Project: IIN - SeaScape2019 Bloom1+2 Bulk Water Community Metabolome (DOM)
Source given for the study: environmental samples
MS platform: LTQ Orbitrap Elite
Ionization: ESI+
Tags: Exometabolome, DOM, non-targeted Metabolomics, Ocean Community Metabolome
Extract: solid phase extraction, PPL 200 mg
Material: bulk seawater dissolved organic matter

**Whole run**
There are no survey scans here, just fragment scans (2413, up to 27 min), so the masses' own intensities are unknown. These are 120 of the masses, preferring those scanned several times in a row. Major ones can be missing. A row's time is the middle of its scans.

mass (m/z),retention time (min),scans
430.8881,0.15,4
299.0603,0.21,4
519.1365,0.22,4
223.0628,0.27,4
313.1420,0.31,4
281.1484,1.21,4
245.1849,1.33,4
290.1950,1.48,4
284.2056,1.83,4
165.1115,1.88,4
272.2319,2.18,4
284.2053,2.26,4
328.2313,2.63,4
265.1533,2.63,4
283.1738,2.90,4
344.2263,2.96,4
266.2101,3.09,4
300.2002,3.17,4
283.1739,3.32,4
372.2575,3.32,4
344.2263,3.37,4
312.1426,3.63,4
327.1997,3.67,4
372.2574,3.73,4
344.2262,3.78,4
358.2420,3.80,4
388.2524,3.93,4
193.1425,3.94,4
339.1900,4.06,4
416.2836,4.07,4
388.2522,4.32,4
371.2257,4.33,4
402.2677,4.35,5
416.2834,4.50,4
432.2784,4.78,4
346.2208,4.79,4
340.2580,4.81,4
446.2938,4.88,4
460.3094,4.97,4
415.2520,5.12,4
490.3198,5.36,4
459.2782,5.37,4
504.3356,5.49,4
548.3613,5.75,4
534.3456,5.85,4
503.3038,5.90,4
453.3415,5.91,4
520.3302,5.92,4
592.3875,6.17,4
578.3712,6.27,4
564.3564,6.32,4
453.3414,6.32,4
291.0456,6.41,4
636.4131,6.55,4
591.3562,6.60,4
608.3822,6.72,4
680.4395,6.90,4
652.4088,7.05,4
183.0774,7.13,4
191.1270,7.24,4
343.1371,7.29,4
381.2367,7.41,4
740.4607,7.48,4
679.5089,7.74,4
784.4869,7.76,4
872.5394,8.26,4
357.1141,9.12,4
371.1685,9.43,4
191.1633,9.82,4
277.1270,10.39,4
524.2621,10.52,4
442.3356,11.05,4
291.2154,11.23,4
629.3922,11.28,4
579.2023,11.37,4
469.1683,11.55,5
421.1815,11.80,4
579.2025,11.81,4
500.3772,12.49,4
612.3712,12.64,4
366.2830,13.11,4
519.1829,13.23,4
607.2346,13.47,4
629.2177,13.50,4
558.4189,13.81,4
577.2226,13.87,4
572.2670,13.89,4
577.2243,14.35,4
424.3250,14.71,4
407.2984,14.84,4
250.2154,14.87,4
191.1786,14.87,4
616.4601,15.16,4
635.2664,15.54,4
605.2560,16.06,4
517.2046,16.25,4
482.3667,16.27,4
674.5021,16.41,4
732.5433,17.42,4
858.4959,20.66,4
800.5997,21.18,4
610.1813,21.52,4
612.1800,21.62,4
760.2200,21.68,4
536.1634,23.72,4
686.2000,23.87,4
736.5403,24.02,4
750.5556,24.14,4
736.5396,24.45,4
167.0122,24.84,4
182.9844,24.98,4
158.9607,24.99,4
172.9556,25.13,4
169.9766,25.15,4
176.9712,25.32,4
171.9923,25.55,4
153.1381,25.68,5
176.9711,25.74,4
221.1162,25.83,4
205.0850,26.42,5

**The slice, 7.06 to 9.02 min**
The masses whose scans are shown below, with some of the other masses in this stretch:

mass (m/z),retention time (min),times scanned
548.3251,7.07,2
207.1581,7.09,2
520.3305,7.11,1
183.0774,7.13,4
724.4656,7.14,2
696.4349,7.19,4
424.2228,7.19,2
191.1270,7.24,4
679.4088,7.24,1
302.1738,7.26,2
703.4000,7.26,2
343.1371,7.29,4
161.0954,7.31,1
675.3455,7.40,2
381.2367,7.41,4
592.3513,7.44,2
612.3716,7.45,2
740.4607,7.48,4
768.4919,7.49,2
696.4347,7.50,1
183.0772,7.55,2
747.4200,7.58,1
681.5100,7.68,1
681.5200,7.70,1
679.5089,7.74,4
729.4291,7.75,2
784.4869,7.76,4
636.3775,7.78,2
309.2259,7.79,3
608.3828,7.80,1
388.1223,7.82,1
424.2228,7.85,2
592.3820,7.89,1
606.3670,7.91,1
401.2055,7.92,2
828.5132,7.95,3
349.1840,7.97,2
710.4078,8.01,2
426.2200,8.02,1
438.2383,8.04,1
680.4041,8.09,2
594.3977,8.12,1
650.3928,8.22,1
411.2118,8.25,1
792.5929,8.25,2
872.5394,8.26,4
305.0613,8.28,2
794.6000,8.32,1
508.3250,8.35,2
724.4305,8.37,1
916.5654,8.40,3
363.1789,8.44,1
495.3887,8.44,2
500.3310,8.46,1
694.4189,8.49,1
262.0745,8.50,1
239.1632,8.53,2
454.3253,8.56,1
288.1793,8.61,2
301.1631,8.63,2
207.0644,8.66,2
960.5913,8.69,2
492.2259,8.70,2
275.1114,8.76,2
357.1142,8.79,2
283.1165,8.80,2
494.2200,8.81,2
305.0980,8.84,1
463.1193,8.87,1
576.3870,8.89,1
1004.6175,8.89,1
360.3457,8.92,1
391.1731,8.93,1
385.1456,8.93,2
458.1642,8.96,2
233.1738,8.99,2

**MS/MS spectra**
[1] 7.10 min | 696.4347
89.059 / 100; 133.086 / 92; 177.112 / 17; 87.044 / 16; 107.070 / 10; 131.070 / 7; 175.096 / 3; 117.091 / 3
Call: Likely HO-PEG15-OH, OCCOCCOCCOCCOCCOCCOCCOCCOCCOCCOCCOCCOCCOCCOCCO (C30H62O16, [M+NH4]+). Likely class: Organooxygen compounds.
Peak formulas, by exact mass:
- 177.112 = C8H17O4+ (piece *CCOCCOCCOCCO)
- 133.086 = C6H13O3+ (piece *CCOCCOCCO)
- 131.070 = C6H11O3+
- 107.070 = C4H11O3+ (piece *OCCOCCO)
- 89.059 = C4H9O2+ (piece *CCOCCO)
- 87.044 = C4H7O2+
Chance of each structure for C30H62O16 [M+NH4]+:
- HO-PEG15-OH, OCCOCCOCCOCCOCCOCCOCCOCCOCCOCCOCCOCCOCCOCCOCCO, p=89%
- not listed, p=11%

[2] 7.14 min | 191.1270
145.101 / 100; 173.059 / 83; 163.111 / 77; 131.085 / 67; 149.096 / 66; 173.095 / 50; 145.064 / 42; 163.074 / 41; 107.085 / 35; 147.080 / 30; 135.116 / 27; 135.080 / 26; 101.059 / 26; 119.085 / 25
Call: Best ion formula, uncertain: C9H19O4+. The call may need more than this one scan.

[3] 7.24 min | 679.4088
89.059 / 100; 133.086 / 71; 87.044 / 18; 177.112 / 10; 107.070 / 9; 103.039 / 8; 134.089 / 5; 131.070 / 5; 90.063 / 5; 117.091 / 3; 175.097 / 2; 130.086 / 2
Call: Comes out with scan 1, and together they fit one molecule, C30H62O16, as [M+NH4]+ there and [M+H]+ here. Likely HO-PEG15-OH, OCCOCCOCCOCCOCCOCCOCCOCCOCCOCCOCCOCCOCCOCCOCCO (C30H62O16, [M+H]+). Likely class: Organooxygen compounds.
Peak formulas, by exact mass:
- 177.112 = C8H17O4+ (piece *CCOCCOCCOCCO)
- 133.086 = C6H13O3+ (piece *CCOCCOCCO)
- 131.070 = C6H11O3+
- 107.070 = C4H11O3+ (piece *OCCOCCO)
- 103.039 = C4H7O3+
- 89.059 = C4H9O2+ (piece *CCOCCO)
- 87.044 = C4H7O2+
Chance of each structure for C30H62O16 [M+H]+:
- HO-PEG15-OH, OCCOCCOCCOCCOCCOCCOCCOCCOCCOCCOCCOCCOCCOCCOCCO, p=86%
- not listed, p=14%

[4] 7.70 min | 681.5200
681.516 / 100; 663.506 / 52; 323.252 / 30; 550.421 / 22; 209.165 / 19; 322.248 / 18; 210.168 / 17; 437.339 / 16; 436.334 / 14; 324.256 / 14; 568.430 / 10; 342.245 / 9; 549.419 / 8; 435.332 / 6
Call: No confident match or formula.

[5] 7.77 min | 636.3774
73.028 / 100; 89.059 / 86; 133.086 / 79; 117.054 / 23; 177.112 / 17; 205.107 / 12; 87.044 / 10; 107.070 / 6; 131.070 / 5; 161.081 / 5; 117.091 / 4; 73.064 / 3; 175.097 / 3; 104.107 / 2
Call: C27H58NO15+; most likely C27H54O15 as [M+NH4]+. No structure assigned. Likely class: Carboxylic acids and derivatives.
Peak formulas, by exact mass:
- 205.107 = C9H17O5+
- 177.112 = C8H17O4+
- 161.081 = C7H13O4+
- 133.086 = C6H13O3+
- 131.070 = C6H11O3+
- 117.054 = C5H9O3+
- 107.070 = C4H11O3+
- 89.059 = C4H9O2+
- 87.044 = C4H7O2+
- 73.028 = C3H5O2+
Chance of each structure for C27H54O15 [M+NH4]+:
- O=C(O)CCOCCOCCOCCOCCOCCOCCOCCOCCOCCOCCOCCOCCO, p=16%
- O=COCCOCCOCCOCCOCCOCCOCCOCCOCCOCCOCCOCCOCCO (in silico), p=11%
- COC(=O)COCCOCCOCCOCCOCCOCCOCCOCCOCCOCCOCCOCCO, p=7%
- not listed, p=66%

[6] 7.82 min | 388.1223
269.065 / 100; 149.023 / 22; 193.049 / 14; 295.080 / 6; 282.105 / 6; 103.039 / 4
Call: C16H22NO10+; most likely C16H18O10 as [M+NH4]+. No structure assigned.
Peak formulas, by exact mass:
- 295.080 = C14H15O7+ (C2H7NO3 lost)
- 269.065 = C12H13O7+ (C4H9NO3 lost)
- 193.049 = C10H9O4+ (C6H13NO6 lost)
- 149.023 = C8H5O3+

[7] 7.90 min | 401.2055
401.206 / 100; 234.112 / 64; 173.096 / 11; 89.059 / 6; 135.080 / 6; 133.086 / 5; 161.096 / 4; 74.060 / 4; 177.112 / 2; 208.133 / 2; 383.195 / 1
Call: C22H29N2O5+; most likely C22H28N2O5 as [M+H]+. No structure assigned.
Peak formulas, by exact mass:
- 401.206 = C22H29N2O5+ (precursor)
- 234.112 = C13H16NO3+ (C9H13NO2 lost)
- 173.096 = C12H13O+
- 161.096 = C11H13O+
- 135.080 = C9H11O+
- 74.060 = C3H8NO+
Chance of each structure for C22H28N2O5 [M+H]+:
- CC(Cc1ccc(OCC2CNC(=O)O2)cc1)NCC(O)COc1ccccc1 (in silico), p=20%
- not listed, p=80%

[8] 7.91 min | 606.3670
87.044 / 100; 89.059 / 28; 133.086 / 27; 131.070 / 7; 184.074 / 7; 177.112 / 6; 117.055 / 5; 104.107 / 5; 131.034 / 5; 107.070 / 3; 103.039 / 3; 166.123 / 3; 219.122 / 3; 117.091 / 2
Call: C26H56NO14+; most likely C26H52O14 as [M+NH4]+. No structure assigned. Likely class: Carboxylic acids and derivatives.
Peak formulas, by exact mass:
- 177.112 = C8H17O4+
- 133.086 = C6H13O3+
- 131.070 = C6H11O3+
- 131.034 = C5H7O4+
- 117.055 = C5H9O3+
- 89.059 = C4H9O2+
- 87.044 = C4H7O2+
Chance of each structure for C26H52O14 [M+NH4]+:
- CC(=O)OCCOCCOCCOCCOCCOCCOCCOCCOCCOCCOCCOCCO (in silico), p=23%
- not listed, p=77%

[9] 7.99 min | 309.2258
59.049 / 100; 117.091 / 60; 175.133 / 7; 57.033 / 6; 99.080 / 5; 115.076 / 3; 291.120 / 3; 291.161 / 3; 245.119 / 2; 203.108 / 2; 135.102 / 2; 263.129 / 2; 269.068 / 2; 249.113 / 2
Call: C15H33O6+; most likely C15H32O6 as [M+H]+. No structure assigned. Likely class: Organooxygen compounds.
Peak formulas, by exact mass:
- 175.133 = C9H19O3+ (C6H14O3 lost)
- 117.091 = C6H13O2+ (C9H20O4 lost)
- 99.080 = C6H11O+
- 59.049 = C3H7O+
- 57.033 = C3H5O+

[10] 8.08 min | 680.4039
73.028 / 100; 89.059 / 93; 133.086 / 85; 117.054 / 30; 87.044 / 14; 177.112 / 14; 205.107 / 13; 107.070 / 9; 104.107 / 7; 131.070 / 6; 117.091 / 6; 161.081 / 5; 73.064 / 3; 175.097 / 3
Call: C29H62NO16+; most likely C29H58O16 as [M+NH4]+. No structure assigned. Likely class: Carboxylic acids and derivatives.
Peak formulas, by exact mass:
- 205.107 = C9H17O5+
- 177.112 = C8H17O4+
- 161.081 = C7H13O4+
- 133.086 = C6H13O3+
- 131.070 = C6H11O3+
- 117.091 = C6H13O2+
- 117.054 = C5H9O3+
- 107.070 = C4H11O3+
- 89.059 = C4H9O2+
- 87.044 = C4H7O2+
- 73.028 = C3H5O2+
Chance of each structure for C29H58O16 [M+NH4]+:
- O=COCCOCCOCCOCCOCCOCCOCCOCCOCCOCCOCCOCCOCCOCCO (in silico), p=18%
- O=C(O)CCOCCOCCOCCOCCOCCOCCOCCOCCOCCOCCOCCOCCOCCO, p=7%
- COC(=O)COCCOCCOCCOCCOCCOCCOCCOCCOCCOCCOCCOCCOCCO, p=4%
- not listed, p=71%

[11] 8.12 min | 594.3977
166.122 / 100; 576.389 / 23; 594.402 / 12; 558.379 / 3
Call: Ion formula C33H56NO8+; adduct and structure open.
Peak formulas, by exact mass:
- 594.402 = C33H56NO8+ (precursor)
- 576.389 = C33H54NO7+ (H2O lost)
- 166.122 = C10H16NO+

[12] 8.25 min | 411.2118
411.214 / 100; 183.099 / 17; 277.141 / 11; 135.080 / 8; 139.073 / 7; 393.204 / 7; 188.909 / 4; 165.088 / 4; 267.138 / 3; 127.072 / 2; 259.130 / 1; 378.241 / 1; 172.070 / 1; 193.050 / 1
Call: C21H27N6O3+; most likely C21H26N6O3 as [M+H]+. No structure assigned.
Peak formulas, by exact mass:
- 411.214 = C21H27N6O3+ (precursor)
- 277.141 = C12H17N6O2+ (C9H10O lost)
- 259.130 = C12H15N6O+ (C9H12O2 lost)
- 183.099 = C6H11N6O+
- 165.088 = C6H9N6+
- 135.080 = C9H11O+
Chance of each structure for C21H26N6O3 [M+H]+:
- CC(C)(c1ccc(O)cc1)c1ccc(OCC(O)CNc2nc(N)nc(N)n2)cc1 (in silico), p=21%
- not listed, p=79%

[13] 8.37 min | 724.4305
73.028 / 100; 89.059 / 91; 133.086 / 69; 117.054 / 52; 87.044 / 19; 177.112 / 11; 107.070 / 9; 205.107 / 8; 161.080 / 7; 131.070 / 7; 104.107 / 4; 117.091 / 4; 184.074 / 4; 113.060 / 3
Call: C31H66NO17+; most likely C31H62O17 as [M+NH4]+. No structure assigned. Likely class: Carboxylic acids and derivatives.
Peak formulas, by exact mass:
- 205.107 = C9H17O5+
- 177.112 = C8H17O4+
- 161.080 = C7H13O4+
- 133.086 = C6H13O3+
- 131.070 = C6H11O3+
- 117.054 = C5H9O3+
- 107.070 = C4H11O3+
- 89.059 = C4H9O2+
- 87.044 = C4H7O2+
- 73.028 = C3H5O2+
Chance of each structure for C31H62O17 [M+NH4]+:
- O=C(O)CCOCCOCCOCCOCCOCCOCCOCCOCCOCCOCCOCCOCCOCCOCCO, p=15%
- O=COCCOCCOCCOCCOCCOCCOCCOCCOCCOCCOCCOCCOCCOCCOCCO (in silico), p=10%
- COC(=O)COCCOCCOCCOCCOCCOCCOCCOCCOCCOCCOCCOCCOCCOCCO, p=8%
- not listed, p=67%

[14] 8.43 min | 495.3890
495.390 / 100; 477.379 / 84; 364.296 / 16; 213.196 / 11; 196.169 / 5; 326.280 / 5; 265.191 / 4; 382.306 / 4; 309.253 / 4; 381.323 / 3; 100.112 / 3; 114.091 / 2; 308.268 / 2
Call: C27H51N4O4+; most likely C27H50N4O4 as [M+H]+. No structure assigned. Likely class: Lactams.
Peak formulas, by exact mass:
- 495.390 = C27H51N4O4+ (precursor)
- 477.379 = C27H49N4O3+ (H2O lost)
- 382.306 = C21H40N3O3+ (C6H11NO lost)
- 364.296 = C21H38N3O2+ (C6H13NO2 lost)
- 326.280 = C18H36N3O2+ (C9H15NO2 lost)
- 309.253 = C18H33N2O2+ (C9H18N2O2 lost)
- 265.191 = C15H25N2O2+
- 213.196 = C12H25N2O+
- 196.169 = C12H22NO+

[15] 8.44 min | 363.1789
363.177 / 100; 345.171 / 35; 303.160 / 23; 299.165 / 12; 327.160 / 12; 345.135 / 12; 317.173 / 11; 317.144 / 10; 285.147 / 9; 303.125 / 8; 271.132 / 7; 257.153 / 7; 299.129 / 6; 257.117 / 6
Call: C20H27O6+; most likely C20H26O6 as [M+H]+. No structure assigned.

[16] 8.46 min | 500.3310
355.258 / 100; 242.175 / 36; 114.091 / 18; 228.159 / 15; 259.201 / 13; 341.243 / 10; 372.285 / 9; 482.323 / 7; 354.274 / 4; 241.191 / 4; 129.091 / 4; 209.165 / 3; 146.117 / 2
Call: C25H46N3O7+; most likely C25H45N3O7 as [M+H]+. No structure assigned. Likely class: Fatty Acyls.
Peak formulas, by exact mass:
- 372.285 = C19H38N3O4+ (C6H8O3 lost)
- 355.258 = C19H35N2O4+ (C6H11NO3 lost)
- 354.274 = C19H36N3O3+ (C6H10O4 lost)
- 341.243 = C18H33N2O4+ (C7H13NO3 lost)
- 259.201 = C13H27N2O3+
- 242.175 = C13H24NO3+
- 241.191 = C13H25N2O2+
- 228.159 = C12H22NO3+
- 114.091 = C6H12NO+

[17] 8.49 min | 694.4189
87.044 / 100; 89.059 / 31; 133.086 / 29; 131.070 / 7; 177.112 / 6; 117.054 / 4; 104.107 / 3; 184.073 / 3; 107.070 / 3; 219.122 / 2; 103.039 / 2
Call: C30H64NO16+; most likely C30H60O16 as [M+NH4]+. No structure assigned. Likely class: Organooxygen compounds.
Peak formulas, by exact mass:
- 177.112 = C8H17O4+
- 133.086 = C6H13O3+
- 131.070 = C6H11O3+
- 89.059 = C4H9O2+
- 87.044 = C4H7O2+
Chance of each structure for C30H60O16 [M+NH4]+:
- CC(=O)OCCOCCOCCOCCOCCOCCOCCOCCOCCOCCOCCOCCOCCOCCO (in silico), p=18%
- not listed, p=82%

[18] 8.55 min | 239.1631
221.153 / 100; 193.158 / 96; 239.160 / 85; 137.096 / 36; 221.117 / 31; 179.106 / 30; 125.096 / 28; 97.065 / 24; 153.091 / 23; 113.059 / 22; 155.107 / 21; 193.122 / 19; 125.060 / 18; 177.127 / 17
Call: Ion formula C14H23O3+; adduct and structure open.
Peak formulas, by exact mass:
- 221.153 = C14H21O2+ (H2O lost)
- 193.158 = C13H21O+ (CH2O2 lost)
- 193.122 = C12H17O2+ (C2H6O lost)
- 179.106 = C11H15O2+ (C3H8O lost)
- 177.127 = C12H17O+ (C2H6O2 lost)
- 155.107 = C9H15O2+ (C5H8O lost)
- 153.091 = C9H13O2+ (C5H10O lost)
- 137.096 = C9H13O+ (C5H10O2 lost)
- 125.096 = C8H13O+ (C6H10O2 lost)
- 125.060 = C7H9O2+ (C7H14O lost)
- 113.059 = C6H9O2+ (C8H14O lost)
- 97.065 = C6H9O+ (C8H14O2 lost)

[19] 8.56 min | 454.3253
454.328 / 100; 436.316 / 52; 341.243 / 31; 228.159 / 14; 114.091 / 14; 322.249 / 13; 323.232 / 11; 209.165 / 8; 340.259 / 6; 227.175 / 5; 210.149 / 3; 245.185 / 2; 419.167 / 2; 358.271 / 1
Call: C24H44N3O5+; most likely C24H43N3O5 as [M+H]+. No structure assigned.
Peak formulas, by exact mass:
- 454.328 = C24H44N3O5+ (precursor)
- 436.316 = C24H42N3O4+ (H2O lost)
- 341.243 = C18H33N2O4+ (C6H11NO lost)
- 340.259 = C18H34N3O3+ (C6H10O2 lost)
- 323.232 = C18H31N2O3+ (C6H13NO2 lost)
- 322.249 = C18H32N3O2+ (C6H12O3 lost)
- 228.159 = C12H22NO3+
- 227.175 = C12H23N2O2+
- 210.149 = C12H20NO2+
- 209.165 = C12H21N2O+
- 114.091 = C6H12NO+
Chance of each structure for C24H43N3O5 [M+H]+:
- O=C1CCCCCNC(=O)CCCCCOC(=O)CCCCCNC(=O)CCCCCN1 (in silico), p=19%
- not listed, p=81%

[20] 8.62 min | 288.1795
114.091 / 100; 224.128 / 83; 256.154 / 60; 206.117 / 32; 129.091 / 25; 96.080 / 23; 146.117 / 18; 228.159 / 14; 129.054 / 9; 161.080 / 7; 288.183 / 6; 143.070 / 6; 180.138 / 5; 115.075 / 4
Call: Ion formula C14H26NO5+; adduct and structure open. Likely class: Fatty Acyls.
Peak formulas, by exact mass:
- 256.154 = C13H22NO4+ (CH4O lost)
- 228.159 = C12H22NO3+ (C2H4O2 lost)
- 224.128 = C12H18NO3+
- 206.117 = C12H16NO2+
- 180.138 = C11H18NO+ (C3H8O4 lost)
- 161.080 = C7H13O4+ (C7H13NO lost)
- 146.117 = C7H16NO2+ (C7H10O3 lost)
- 143.070 = C7H11O3+ (C7H15NO2 lost)
- 129.091 = C7H13O2+ (C7H13NO3 lost)
- 129.054 = C6H9O3+ (C8H17NO2 lost)
- 114.091 = C6H12NO+ (C8H14O4 lost)
- 96.080 = C6H10N+ (C8H16O5 lost)

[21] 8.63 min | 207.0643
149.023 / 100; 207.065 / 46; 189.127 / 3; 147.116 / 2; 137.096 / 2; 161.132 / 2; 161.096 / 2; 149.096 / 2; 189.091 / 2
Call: Ion formula C11H11O4+; adduct and structure open. Likely class: Benzene and substituted derivatives.
Peak formulas, by exact mass:
- 207.065 = C11H11O4+ (precursor)
- 149.023 = C8H5O3+ (C3H6O lost)
Chance of each structure for C11H10O4 [M+H]+:
- 2-prop-2-enoxycarbonylbenzoic acid, C=CCOC(=O)c1ccccc1C(=O)O, p=15%
- not listed, p=85%

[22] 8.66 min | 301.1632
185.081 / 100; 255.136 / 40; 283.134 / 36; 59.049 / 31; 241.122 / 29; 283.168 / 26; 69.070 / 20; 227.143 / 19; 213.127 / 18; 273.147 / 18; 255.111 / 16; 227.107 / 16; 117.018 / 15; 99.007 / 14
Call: Low-mass fragments fit 117.018 C4H5O4+, 99.007 C4H3O3+, 69.070 C5H9+, 59.049 C3H7O+.

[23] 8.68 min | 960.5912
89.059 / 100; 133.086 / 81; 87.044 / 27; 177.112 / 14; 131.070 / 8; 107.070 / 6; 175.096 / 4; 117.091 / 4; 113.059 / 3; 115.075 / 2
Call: Likely OCCOCCOCCOCCOCCOCCOCCOCCOCCOCCOCCOCCOCCOCCOCCOCCOCCOCCOCCOCCOCCO (C42H86O22, [M+NH4]+). Likely class: Organooxygen compounds.
Peak formulas, by exact mass:
- 177.112 = C8H17O4+ (piece *CCOCCOCCOCCO)
- 133.086 = C6H13O3+ (piece *CCOCCOCCO)
- 131.070 = C6H11O3+
- 107.070 = C4H11O3+ (piece *OCCOCCO)
- 89.059 = C4H9O2+ (piece *CCOCCO)
- 87.044 = C4H7O2+
Chance of each structure for C42H86O22 [M+NH4]+:
- OCCOCCOCCOCCOCCOCCOCCOCCOCCOCCOCCOCCOCCOCCOCCOCCOCCOCCOCCOCCOCCO, p=77%
- not listed, p=23%

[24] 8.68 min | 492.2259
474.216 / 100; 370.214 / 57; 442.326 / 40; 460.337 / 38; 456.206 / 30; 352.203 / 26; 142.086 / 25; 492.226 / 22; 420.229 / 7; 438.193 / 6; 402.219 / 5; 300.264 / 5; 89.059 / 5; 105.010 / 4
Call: Mass differences fit H2O to 474.216, 2 H2O to 456.206. Low-mass fragments fit 142.086 C7H12NO2+.

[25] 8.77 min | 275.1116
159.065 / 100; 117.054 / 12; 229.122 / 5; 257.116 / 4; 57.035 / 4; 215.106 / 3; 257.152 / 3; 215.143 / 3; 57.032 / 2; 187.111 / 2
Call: Best ion formula, uncertain: C12H19O7+.
Peak formulas, by exact mass:
- 159.065 = C7H11O4+ (C5H8O3 lost)
- 117.054 = C5H9O3+ (C7H10O4 lost)
Chance of each structure for C12H18O7 [M+H]+:
- 2,3-diacetyloxypropyl 4-oxopentanoate, CC(=O)CCC(=O)OCC(COC(C)=O)OC(C)=O, p=9%
- CC(=O)CCC(=O)OC(COC(C)=O)COC(C)=O (in silico), p=8%
- not listed, p=83%

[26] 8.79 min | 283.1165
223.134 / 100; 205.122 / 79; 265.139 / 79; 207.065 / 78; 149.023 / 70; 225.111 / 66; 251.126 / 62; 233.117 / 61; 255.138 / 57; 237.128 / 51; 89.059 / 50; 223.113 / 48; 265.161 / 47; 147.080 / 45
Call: Best ion formula, uncertain: C14H19O6+. This scan alone may not settle the call.

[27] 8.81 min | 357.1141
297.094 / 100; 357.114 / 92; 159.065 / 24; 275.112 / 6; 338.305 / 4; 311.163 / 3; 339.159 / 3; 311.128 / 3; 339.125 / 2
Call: C14H22NaO9+; most likely C14H22O9 as [M+Na]+. No structure assigned. This ion alone may not settle the call.
Peak formulas, by exact mass:
- 357.114 = C14H22NaO9+ (precursor)
- 297.094 = C12H18NaO7+ (C2H4O2 lost)
- 275.112 = C12H19O7+ (C2H3NaO2 lost)
- 159.065 = C7H11O4+ (C7H11NaO5 lost)

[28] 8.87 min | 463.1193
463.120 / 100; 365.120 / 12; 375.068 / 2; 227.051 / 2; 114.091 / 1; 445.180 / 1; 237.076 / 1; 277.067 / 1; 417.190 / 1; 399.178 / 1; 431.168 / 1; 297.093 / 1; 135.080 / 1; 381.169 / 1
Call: C20H24NaO11+; most likely C20H24O11 as [M+Na]+. No structure assigned. Likely class: Carboxylic acids and derivatives.
Peak formulas, by exact mass:
- 463.120 = C20H24NaO11+ (precursor)
- 375.068 = C16H16NaO9+ (C4H8O2 lost)
- 365.120 = C16H22NaO8+ (C4H2O3 lost)
- 297.093 = C12H18NaO7+ (C8H6O4 lost)
- 277.067 = C12H14NaO6+ (C8H10O5 lost)
- 237.076 = C12H13O5+
- 227.051 = C8H12NaO6+
- 135.080 = C9H11O+
Chance of each structure for C20H24O11 [M+Na]+:
- O=C(O)C=CC(=O)OCCOCCOC(=O)c1ccccc1C(=O)OCCOCCO (in silico), p=13%
- not listed, p=87%

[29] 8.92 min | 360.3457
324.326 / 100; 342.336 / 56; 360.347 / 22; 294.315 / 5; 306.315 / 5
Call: C21H46NO3+; most likely C21H45NO3 as [M+H]+. No structure assigned.
Peak formulas, by exact mass:
- 360.347 = C21H46NO3+ (precursor)
- 342.336 = C21H44NO2+ (H2O lost)
- 324.326 = C21H42NO+ (2 H2O lost)
- 306.315 = C21H40N+ (3 H2O lost)
- 294.315 = C20H40N+

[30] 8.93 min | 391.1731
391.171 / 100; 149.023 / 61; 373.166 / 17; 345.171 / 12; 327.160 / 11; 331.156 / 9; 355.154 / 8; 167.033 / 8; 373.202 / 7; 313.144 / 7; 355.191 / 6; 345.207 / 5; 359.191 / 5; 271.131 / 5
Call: Mass differences fit 2 H2O to 355.154.

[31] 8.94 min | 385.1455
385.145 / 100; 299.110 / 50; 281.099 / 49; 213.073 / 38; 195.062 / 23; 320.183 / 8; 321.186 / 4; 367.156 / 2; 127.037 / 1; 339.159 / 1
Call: Likely CC(O)CC(=O)OC(C)CC(=O)OC(C)CC(=O)OC(C)CC(=O)O (C16H26O9, [M+Na]+).
Peak formulas, by exact mass:
- 385.145 = C16H26NaO9+ (precursor)
- 299.110 = C12H20NaO7+ (C4H6O2 lost)
- 281.099 = C12H18NaO6+ (C4H8O3 lost)
- 213.073 = C8H14NaO5+ (C8H12O4 lost)
- 195.062 = C8H12NaO4+ (C8H14O5 lost)
Chance of each structure for C16H26O9 [M+Na]+:
- CC(O)CC(=O)OC(C)CC(=O)OC(C)CC(=O)OC(C)CC(=O)O, p=78%
- not listed, p=22%

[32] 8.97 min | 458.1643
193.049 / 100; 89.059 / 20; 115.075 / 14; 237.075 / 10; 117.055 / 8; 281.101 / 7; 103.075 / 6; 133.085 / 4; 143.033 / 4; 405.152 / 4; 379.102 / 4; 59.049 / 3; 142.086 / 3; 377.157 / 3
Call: C20H28NO11+; most likely C20H24O11 as [M+NH4]+. No structure assigned.
Peak formulas, by exact mass:
- 281.101 = C14H17O6+ (C6H11NO5 lost)
- 237.075 = C12H13O5+
- 193.049 = C10H9O4+
- 133.085 = C6H13O3+
- 117.055 = C5H9O3+
- 115.075 = C6H11O2+
- 103.075 = C5H11O2+
- 89.059 = C4H9O2+

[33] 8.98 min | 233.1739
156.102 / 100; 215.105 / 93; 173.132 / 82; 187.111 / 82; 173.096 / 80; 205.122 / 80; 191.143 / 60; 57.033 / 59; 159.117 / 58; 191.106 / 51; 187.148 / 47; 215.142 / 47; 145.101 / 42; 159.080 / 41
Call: Best ion formula, uncertain: C12H25O4+. This scan alone may not settle the call.

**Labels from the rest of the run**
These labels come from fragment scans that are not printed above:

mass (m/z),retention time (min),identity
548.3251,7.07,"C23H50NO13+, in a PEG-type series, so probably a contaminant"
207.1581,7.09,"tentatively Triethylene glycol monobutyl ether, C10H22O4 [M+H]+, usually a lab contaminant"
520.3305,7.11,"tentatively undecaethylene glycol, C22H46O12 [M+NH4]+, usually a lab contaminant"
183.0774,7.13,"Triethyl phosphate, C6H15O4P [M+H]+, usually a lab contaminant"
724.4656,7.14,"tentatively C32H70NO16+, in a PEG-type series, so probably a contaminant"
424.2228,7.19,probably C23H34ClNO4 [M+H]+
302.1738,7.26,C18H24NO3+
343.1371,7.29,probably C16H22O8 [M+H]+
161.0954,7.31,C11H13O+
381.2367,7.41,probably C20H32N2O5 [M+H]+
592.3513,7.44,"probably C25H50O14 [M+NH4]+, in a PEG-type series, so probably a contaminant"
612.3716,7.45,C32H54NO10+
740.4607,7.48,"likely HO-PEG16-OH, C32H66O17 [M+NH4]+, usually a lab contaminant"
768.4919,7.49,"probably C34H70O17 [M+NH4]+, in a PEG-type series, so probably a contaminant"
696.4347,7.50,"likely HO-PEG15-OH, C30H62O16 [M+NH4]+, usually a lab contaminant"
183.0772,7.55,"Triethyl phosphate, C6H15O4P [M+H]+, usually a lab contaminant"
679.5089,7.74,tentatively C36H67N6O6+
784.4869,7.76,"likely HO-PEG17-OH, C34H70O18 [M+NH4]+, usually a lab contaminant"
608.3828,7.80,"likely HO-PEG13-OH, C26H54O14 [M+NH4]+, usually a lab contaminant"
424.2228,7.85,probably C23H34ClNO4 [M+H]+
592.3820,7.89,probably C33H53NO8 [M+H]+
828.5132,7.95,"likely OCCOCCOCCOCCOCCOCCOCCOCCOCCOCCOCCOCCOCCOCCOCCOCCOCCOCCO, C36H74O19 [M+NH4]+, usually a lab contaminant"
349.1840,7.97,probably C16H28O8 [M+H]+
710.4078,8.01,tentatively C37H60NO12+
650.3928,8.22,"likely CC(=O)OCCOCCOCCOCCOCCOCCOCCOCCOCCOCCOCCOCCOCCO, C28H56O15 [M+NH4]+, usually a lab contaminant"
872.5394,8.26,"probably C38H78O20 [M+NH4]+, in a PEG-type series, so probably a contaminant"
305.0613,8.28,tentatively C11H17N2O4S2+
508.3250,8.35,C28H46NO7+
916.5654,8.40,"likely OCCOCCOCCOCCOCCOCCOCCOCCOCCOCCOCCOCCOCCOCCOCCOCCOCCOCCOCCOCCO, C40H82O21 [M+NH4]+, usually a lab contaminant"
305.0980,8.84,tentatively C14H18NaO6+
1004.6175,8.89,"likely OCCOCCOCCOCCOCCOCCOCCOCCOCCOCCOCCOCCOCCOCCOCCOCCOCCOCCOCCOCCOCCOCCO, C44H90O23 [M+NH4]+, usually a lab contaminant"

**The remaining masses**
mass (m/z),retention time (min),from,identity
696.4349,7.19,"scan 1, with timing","probably [M+NH4]+ of the molecule that gives 679.4088 (likely HO-PEG15-OH), usually a lab contaminant"
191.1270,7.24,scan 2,tentatively C9H19O4+
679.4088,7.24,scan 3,"likely HO-PEG15-OH, C30H62O16 [M+H]+, usually a lab contaminant"
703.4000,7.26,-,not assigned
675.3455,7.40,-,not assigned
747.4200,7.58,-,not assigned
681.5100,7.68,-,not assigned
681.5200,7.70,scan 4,not assigned
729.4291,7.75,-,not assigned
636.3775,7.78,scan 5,"probably C27H54O15 [M+NH4]+, in a PEG-type series, so probably a contaminant"
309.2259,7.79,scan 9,probably C15H32O6 [M+H]+
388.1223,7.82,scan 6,probably C16H18O10 [M+NH4]+
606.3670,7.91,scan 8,probably C26H52O14 [M+NH4]+
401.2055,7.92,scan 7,probably C22H28N2O5 [M+H]+
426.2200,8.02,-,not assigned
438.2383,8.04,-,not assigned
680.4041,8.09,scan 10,"probably C29H58O16 [M+NH4]+, in a PEG-type series, so probably a contaminant"
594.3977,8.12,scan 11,C33H56NO8+
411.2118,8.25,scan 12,probably C21H26N6O3 [M+H]+
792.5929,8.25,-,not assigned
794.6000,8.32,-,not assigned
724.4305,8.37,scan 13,"probably C31H62O17 [M+NH4]+, in a PEG-type series, so probably a contaminant"
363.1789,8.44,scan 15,probably C20H26O6 [M+H]+
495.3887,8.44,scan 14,probably C27H50N4O4 [M+H]+
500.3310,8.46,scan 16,probably C25H45N3O7 [M+H]+
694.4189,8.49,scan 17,probably C30H60O16 [M+NH4]+
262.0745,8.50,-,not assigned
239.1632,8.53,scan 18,C14H23O3+
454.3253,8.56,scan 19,probably C24H43N3O5 [M+H]+
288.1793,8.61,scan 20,C14H26NO5+
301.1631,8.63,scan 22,not assigned
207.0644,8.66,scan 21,C11H11O4+
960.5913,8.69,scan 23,"likely OCCOCCOCCOCCOCCOCCOCCOCCOCCOCCOCCOCCOCCOCCOCCOCCOCCOCCOCCOCCOCCO, C42H86O22 [M+NH4]+, usually a lab contaminant"
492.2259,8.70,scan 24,not assigned
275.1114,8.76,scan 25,tentatively C12H19O7+
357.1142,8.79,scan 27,probably C14H22O9 [M+Na]+
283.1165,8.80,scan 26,tentatively C14H19O6+
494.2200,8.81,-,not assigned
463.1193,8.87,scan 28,probably C20H24O11 [M+Na]+
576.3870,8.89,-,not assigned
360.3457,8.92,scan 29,probably C21H45NO3 [M+H]+
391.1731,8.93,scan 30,not assigned
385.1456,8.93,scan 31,"likely CC(O)CC(=O)OC(C)CC(=O)OC(C)CC(=O)OC(C)CC(=O)O, C16H26O9 [M+Na]+"
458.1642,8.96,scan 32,probably C20H24O11 [M+NH4]+
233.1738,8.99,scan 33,tentatively C12H25O4+

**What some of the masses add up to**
- At 7.24 min, 2 masses probably come from one molecule, likely HO-PEG15-OH (C30H62O16), usually a lab contaminant: 679.4088 [M+H]+ and 696.4349 [M+NH4]+.